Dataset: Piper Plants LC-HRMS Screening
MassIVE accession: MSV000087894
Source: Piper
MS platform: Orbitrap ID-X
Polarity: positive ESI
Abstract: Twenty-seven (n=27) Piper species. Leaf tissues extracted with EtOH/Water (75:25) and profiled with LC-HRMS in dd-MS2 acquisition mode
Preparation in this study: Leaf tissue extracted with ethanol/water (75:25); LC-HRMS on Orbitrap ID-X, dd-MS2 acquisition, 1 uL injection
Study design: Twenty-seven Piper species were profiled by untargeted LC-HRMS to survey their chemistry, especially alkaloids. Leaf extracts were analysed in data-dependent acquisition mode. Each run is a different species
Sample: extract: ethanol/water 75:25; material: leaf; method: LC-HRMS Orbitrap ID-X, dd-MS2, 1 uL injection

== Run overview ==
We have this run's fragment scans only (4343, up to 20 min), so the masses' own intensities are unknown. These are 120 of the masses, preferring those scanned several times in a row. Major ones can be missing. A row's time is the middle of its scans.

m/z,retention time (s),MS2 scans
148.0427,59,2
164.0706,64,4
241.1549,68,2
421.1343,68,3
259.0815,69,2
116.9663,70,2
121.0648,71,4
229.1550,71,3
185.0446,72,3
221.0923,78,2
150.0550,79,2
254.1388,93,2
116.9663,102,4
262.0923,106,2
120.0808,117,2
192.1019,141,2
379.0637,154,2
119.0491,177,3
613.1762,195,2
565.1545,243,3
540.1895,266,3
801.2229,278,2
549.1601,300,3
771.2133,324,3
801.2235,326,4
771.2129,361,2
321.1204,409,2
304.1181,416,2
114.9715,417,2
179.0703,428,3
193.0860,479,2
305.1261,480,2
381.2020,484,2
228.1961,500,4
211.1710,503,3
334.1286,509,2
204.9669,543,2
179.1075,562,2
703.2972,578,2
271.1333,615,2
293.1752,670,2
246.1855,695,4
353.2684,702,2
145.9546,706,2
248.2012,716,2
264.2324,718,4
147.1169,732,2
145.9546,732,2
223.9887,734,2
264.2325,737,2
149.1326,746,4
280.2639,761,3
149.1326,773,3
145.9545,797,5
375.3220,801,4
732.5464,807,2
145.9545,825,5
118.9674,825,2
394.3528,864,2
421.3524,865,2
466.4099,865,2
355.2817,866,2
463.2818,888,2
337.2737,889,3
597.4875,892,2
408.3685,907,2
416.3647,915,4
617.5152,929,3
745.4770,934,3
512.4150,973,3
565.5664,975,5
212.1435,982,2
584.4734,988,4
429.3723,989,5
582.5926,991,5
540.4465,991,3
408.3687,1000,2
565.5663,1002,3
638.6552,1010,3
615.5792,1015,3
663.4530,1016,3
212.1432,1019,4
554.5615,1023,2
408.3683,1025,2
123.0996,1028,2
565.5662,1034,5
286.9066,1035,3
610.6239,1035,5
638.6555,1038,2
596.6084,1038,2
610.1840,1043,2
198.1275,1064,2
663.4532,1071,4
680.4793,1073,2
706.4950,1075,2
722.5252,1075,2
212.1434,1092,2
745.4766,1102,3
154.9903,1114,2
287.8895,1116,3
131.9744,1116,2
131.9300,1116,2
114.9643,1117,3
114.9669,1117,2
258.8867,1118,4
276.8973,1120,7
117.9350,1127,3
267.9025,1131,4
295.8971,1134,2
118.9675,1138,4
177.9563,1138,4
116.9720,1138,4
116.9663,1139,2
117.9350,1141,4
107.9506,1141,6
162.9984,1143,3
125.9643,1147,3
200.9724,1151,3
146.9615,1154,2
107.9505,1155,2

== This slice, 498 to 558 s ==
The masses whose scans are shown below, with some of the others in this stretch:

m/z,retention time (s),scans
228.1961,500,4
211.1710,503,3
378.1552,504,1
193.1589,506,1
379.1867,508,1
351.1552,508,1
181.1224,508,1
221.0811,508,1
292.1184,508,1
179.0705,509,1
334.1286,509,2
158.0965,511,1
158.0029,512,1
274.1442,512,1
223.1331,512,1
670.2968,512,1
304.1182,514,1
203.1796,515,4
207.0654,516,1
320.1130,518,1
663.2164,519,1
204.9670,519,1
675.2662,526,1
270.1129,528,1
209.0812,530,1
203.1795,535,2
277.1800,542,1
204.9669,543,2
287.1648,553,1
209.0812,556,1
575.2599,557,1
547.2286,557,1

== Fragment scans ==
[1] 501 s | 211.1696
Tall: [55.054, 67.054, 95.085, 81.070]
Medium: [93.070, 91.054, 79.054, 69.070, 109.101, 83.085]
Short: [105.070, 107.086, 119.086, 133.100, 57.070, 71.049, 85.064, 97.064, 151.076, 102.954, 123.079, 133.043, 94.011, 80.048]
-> Ion formula C13H23O2+; adduct and structure open. Confidence 1.00.
Peak formulas, by exact mass: 133.100 C10H13+; 109.101 C8H13+; 107.086 C8H11+; 105.070 C8H9+; 97.064 C6H9O+; 95.085 C7H11+; 93.070 C7H9+; 91.054 C7H7+; 85.064 C5H9O+; 83.085 C6H11+; 81.070 C6H9+; 79.054 C6H7+; 71.049 C4H7O+; 69.070 C5H9+; 67.054 C5H7+; 57.070 C4H9+; 55.054 C4H7+

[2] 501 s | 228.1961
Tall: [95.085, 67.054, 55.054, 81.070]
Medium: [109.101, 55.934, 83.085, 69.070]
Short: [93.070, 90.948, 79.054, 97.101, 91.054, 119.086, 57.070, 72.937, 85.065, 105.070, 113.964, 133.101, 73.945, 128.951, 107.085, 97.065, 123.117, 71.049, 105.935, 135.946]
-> Ion formula C13H26NO2+; adduct and structure open. Confidence 1.00.
Peak formulas, by exact mass: 133.101 C10H13+; 119.086 C9H11+; 109.101 C8H13+; 105.070 C8H9+; 97.101 C7H13+; 95.085 C7H11+; 93.070 C7H9+; 91.054 C7H7+; 85.065 C5H9O+; 83.085 C6H11+; 81.070 C6H9+; 79.054 C6H7+; 69.070 C5H9+; 67.054 C5H7+; 57.070 C4H9+; 55.054 C4H7+

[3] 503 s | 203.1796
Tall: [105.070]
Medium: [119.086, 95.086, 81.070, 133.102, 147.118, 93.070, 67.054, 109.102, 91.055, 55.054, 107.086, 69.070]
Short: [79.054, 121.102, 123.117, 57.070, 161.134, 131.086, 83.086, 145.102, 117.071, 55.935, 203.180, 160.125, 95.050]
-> Ion formula C15H23+; adduct and structure open. Confidence 1.00.
Peak formulas, by exact mass: 203.180 precursor; 133.102 C10H13+; 131.086 C10H11+; 123.117 C9H15+; 119.086 C9H11+; 109.102 C8H13+; 107.086 C8H11+; 105.070 C8H9+; 95.086 C7H11+; 93.070 C7H9+; 91.055 C7H7+; 83.086 C6H11+; 81.070 C6H9+; 79.054 C6H7+; 69.070 C5H9+; 67.054 C5H7+; 57.070 C4H9+; 55.054 C4H7+

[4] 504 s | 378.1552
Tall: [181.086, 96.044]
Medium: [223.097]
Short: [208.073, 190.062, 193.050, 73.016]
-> C19H24NO7+; most likely C19H23NO7 as [M+H]+. No structure assigned. Confidence 0.86.
Peak formulas, by exact mass: 223.097 C12H15O4+; 193.050 C10H9O4+; 181.086 C10H13O3+; 96.044 C5H6NO+

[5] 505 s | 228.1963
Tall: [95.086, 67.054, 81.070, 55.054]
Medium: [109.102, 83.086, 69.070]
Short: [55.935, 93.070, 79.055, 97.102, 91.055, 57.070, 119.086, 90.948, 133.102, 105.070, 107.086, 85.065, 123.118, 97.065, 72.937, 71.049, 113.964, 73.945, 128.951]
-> Ion formula C13H26NO2+; adduct and structure open. Confidence 1.00.
Peak formulas, by exact mass: 119.086 C9H11+; 109.102 C8H13+; 105.070 C8H9+; 97.102 C7H13+; 95.086 C7H11+; 93.070 C7H9+; 91.055 C7H7+; 83.086 C6H11+; 81.070 C6H9+; 79.055 C6H7+; 69.070 C5H9+; 67.054 C5H7+; 57.070 C4H9+; 55.054 C4H7+

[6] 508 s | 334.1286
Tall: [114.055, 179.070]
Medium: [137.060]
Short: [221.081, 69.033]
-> Ion formula C17H20NO6+; adduct and structure open. Confidence 0.98.
Peak formulas, by exact mass: 179.070 C10H11O3+; 137.060 C8H9O2+; 114.055 C5H8NO2+

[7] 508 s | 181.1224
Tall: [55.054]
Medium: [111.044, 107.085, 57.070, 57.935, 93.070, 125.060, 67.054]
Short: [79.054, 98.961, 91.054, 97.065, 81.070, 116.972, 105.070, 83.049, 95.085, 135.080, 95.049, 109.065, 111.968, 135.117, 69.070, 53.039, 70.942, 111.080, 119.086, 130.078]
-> C11H17O2+; most likely C11H16O2 as [M+H]+. No structure assigned. Confidence 0.91.
Peak formulas, by exact mass: 135.117 C10H15+; 135.080 C9H11O+; 125.060 C7H9O2+; 111.044 C6H7O2+; 109.065 C7H9O+; 107.085 C8H11+; 105.070 C8H9+; 97.065 C6H9O+; 95.085 C7H11+; 95.049 C6H7O+; 93.070 C7H9+; 91.054 C7H7+; 83.049 C5H7O+; 81.070 C6H9+; 79.054 C6H7+; 69.070 C5H9+; 67.054 C5H7+; 57.070 C4H9+; 55.054 C4H7+; 53.039 C4H5+
Ranked candidates for C11H16O2 [M+H]+: CC=CC(C)C1(C)CC=C(O)C1=O 0.07; Dihydroactinidiolide, CC1(C)CCCC2(C)OC(=O)C=C12 0.06; not listed 0.87

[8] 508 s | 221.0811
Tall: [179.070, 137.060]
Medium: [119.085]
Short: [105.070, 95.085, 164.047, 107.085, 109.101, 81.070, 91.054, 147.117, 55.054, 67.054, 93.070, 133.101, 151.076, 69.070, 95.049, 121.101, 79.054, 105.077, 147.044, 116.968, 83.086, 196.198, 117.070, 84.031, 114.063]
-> Ion formula C12H13O4+; adduct and structure open. Confidence 0.99.
Peak formulas, by exact mass: 179.070 C10H11O3+; 164.047 C9H8O3+•; 151.076 C9H11O2+; 137.060 C8H9O2+; 133.101 C10H13+; 119.085 C9H11+; 107.085 C8H11+; 105.070 C8H9+; 95.049 C6H7O+; 93.070 C7H9+; 91.054 C7H7+; 81.070 C6H9+; 69.070 C5H9+; 67.054 C5H7+; 55.054 C4H7+

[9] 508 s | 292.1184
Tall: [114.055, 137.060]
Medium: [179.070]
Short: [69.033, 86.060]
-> C15H18NO5+; most likely C15H17NO5 as [M+H]+. No structure assigned. Confidence 0.88. Likely class: Phenols.
Peak formulas, by exact mass: 179.070 C10H11O3+; 137.060 C8H9O2+; 114.055 C5H8NO2+; 69.033 C4H5O+
Ranked candidates for C15H17NO5 [M+H]+: COc1cc(CCC(=O)N2CCC3OC3C2=O)ccc1O 0.19; COc1ccc(CCC(=O)N2CCC3OC3C2=O)cc1O (in silico) 0.04; not listed 0.77

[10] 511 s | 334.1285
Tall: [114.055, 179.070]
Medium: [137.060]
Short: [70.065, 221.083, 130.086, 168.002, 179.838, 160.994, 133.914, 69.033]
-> Ion formula C17H20NO6+; adduct and structure open. Confidence 0.98.
Peak formulas, by exact mass: 179.070 C10H11O3+; 137.060 C8H9O2+; 114.055 C5H8NO2+; 70.065 C4H8N+

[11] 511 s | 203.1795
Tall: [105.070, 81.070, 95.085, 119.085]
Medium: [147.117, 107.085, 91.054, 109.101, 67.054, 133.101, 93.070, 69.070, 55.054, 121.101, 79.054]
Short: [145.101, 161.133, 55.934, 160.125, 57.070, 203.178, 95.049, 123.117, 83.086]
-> Ion formula C15H23+; adduct and structure open. Confidence 1.00.
Peak formulas, by exact mass: 203.178 precursor; 161.133 C12H17+; 147.117 C11H15+; 145.101 C11H13+; 133.101 C10H13+; 121.101 C9H13+; 119.085 C9H11+; 109.101 C8H13+; 107.085 C8H11+; 105.070 C8H9+; 95.085 C7H11+; 93.070 C7H9+; 91.054 C7H7+; 81.070 C6H9+; 79.054 C6H7+; 69.070 C5H9+; 67.054 C5H7+; 57.070 C4H9+; 55.054 C4H7+

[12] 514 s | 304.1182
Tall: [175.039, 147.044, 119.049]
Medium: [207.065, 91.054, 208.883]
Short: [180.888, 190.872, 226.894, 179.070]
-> Ion formula C16H18NO5+; adduct and structure open. Confidence 1.00.
Peak formulas, by exact mass: 207.065 C11H11O4+; 175.039 C10H7O3+; 147.044 C9H7O2+; 119.049 C8H7O+; 91.054 C7H7+

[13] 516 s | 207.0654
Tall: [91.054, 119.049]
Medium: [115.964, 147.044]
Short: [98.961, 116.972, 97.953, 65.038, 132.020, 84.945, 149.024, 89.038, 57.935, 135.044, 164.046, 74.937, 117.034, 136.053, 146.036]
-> Ion formula C11H11O4+; adduct and structure open. Confidence 1.00.
Peak formulas, by exact mass: 149.024 C8H5O3+; 147.044 C9H7O2+; 119.049 C8H7O+; 91.054 C7H7+; 89.038 C7H5+; 65.038 C5H5+

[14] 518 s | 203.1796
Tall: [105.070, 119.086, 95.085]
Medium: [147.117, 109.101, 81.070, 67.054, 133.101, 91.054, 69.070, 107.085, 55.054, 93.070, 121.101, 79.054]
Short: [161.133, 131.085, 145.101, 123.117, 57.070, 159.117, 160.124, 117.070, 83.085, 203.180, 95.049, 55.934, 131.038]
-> Ion formula C15H23+; adduct and structure open. Confidence 1.00.
Peak formulas, by exact mass: 203.180 precursor; 161.133 C12H17+; 159.117 C12H15+; 147.117 C11H15+; 145.101 C11H13+; 133.101 C10H13+; 131.085 C10H11+; 123.117 C9H15+; 121.101 C9H13+; 119.086 C9H11+; 117.070 C9H9+; 109.101 C8H13+; 107.085 C8H11+; 105.070 C8H9+; 95.085 C7H11+; 93.070 C7H9+; 91.054 C7H7+; 83.085 C6H11+; 81.070 C6H9+; 79.054 C6H7+; 69.070 C5H9+; 67.054 C5H7+; 57.070 C4H9+; 55.054 C4H7+

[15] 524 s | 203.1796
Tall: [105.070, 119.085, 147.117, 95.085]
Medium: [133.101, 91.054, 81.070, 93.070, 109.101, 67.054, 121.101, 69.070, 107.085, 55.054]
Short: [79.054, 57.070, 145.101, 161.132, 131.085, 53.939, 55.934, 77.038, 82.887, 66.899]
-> Ion formula C15H23+; adduct and structure open. Confidence 1.00.
Peak formulas, by exact mass: 161.132 C12H17+; 147.117 C11H15+; 145.101 C11H13+; 133.101 C10H13+; 131.085 C10H11+; 121.101 C9H13+; 119.085 C9H11+; 109.101 C8H13+; 107.085 C8H11+; 105.070 C8H9+; 95.085 C7H11+; 93.070 C7H9+; 91.054 C7H7+; 81.070 C6H9+; 79.054 C6H7+; 77.038 C6H5+; 69.070 C5H9+; 67.054 C5H7+; 57.070 C4H9+; 55.054 C4H7+

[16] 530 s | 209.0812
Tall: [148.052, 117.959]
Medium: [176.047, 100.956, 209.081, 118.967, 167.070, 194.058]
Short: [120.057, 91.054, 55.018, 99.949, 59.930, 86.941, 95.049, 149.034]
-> C11H13O4+; most likely C11H12O4 as [M+H]+. No structure assigned. Confidence 0.94.
Peak formulas, by exact mass: 209.081 precursor; 194.058 C10H10O4+•; 176.047 C10H8O3+•; 167.070 C9H11O3+; 148.052 C9H8O2+•; 120.057 C8H8O+•; 95.049 C6H7O+; 91.054 C7H7+; 55.018 C3H3O+

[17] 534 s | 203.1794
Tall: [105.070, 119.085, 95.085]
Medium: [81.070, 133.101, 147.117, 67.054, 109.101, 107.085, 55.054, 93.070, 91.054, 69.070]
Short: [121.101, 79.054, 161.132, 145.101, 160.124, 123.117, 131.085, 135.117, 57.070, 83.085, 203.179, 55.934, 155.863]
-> Ion formula C15H23+; adduct and structure open. Confidence 1.00.
Peak formulas, by exact mass: 203.179 precursor; 161.132 C12H17+; 147.117 C11H15+; 145.101 C11H13+; 135.117 C10H15+; 133.101 C10H13+; 131.085 C10H11+; 123.117 C9H15+; 121.101 C9H13+; 119.085 C9H11+; 109.101 C8H13+; 107.085 C8H11+; 105.070 C8H9+; 95.085 C7H11+; 93.070 C7H9+; 91.054 C7H7+; 81.070 C6H9+; 79.054 C6H7+; 69.070 C5H9+; 67.054 C5H7+; 55.054 C4H7+

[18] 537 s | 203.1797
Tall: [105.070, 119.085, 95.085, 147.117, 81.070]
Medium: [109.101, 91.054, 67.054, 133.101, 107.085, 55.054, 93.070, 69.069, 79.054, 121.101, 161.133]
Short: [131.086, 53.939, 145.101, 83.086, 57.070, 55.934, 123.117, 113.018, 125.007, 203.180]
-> Ion formula C15H23+; adduct and structure open. Confidence 1.00.
Peak formulas, by exact mass: 203.180 precursor; 161.133 C12H17+; 147.117 C11H15+; 145.101 C11H13+; 133.101 C10H13+; 131.086 C10H11+; 123.117 C9H15+; 121.101 C9H13+; 119.085 C9H11+; 109.101 C8H13+; 107.085 C8H11+; 105.070 C8H9+; 95.085 C7H11+; 93.070 C7H9+; 91.054 C7H7+; 83.086 C6H11+; 81.070 C6H9+; 79.054 C6H7+; 69.069 C5H9+; 67.054 C5H7+; 57.070 C4H9+; 55.054 C4H7+

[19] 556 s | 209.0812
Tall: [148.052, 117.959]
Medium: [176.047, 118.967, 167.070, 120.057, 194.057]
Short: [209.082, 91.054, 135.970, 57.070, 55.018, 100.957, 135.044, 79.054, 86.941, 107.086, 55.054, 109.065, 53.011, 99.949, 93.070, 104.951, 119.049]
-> C11H13O4+; most likely C11H12O4 as [M+H]+. No structure assigned. Confidence 0.93.
Peak formulas, by exact mass: 209.082 precursor; 194.057 C10H10O4+•; 176.047 C10H8O3+•; 167.070 C9H11O3+; 148.052 C9H8O2+•; 135.044 C8H7O2+; 120.057 C8H8O+•; 119.049 C8H7O+; 109.065 C7H9O+; 107.086 C8H11+; 93.070 C7H9+; 91.054 C7H7+; 79.054 C6H7+; 57.070 C4H9+; 55.054 C4H7+; 55.018 C3H3O+

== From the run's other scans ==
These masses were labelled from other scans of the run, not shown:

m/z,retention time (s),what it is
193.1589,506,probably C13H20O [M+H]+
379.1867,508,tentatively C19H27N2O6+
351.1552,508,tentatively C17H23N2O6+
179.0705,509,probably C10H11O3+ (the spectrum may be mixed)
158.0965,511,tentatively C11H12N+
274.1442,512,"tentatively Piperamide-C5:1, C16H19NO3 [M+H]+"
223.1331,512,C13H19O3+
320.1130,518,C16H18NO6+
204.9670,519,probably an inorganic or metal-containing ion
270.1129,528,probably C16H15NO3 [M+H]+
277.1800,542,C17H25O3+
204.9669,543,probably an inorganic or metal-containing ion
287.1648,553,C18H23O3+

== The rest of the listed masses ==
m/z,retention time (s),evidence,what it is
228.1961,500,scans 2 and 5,C13H26NO2+
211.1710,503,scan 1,C13H23O2+
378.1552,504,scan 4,probably C19H23NO7 [M+H]+
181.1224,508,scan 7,probably C11H16O2 [M+H]+
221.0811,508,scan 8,C12H13O4+
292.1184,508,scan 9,probably C15H17NO5 [M+H]+
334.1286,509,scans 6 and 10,C17H20NO6+
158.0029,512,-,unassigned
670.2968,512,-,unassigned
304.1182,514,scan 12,C16H18NO5+
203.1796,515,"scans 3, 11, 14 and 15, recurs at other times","C15H23+ (perhaps background, or a peak's tail)"
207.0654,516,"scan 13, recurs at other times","C11H11O4+ (perhaps background, or a peak's tail)"
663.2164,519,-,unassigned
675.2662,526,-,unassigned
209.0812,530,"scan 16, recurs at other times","probably C11H12O4 [M+H]+ (perhaps background, or a peak's tail)"
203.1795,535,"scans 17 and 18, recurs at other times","C15H23+ (perhaps background, or a peak's tail)"
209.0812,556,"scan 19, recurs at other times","probably C11H12O4 [M+H]+ (perhaps background, or a peak's tail)"
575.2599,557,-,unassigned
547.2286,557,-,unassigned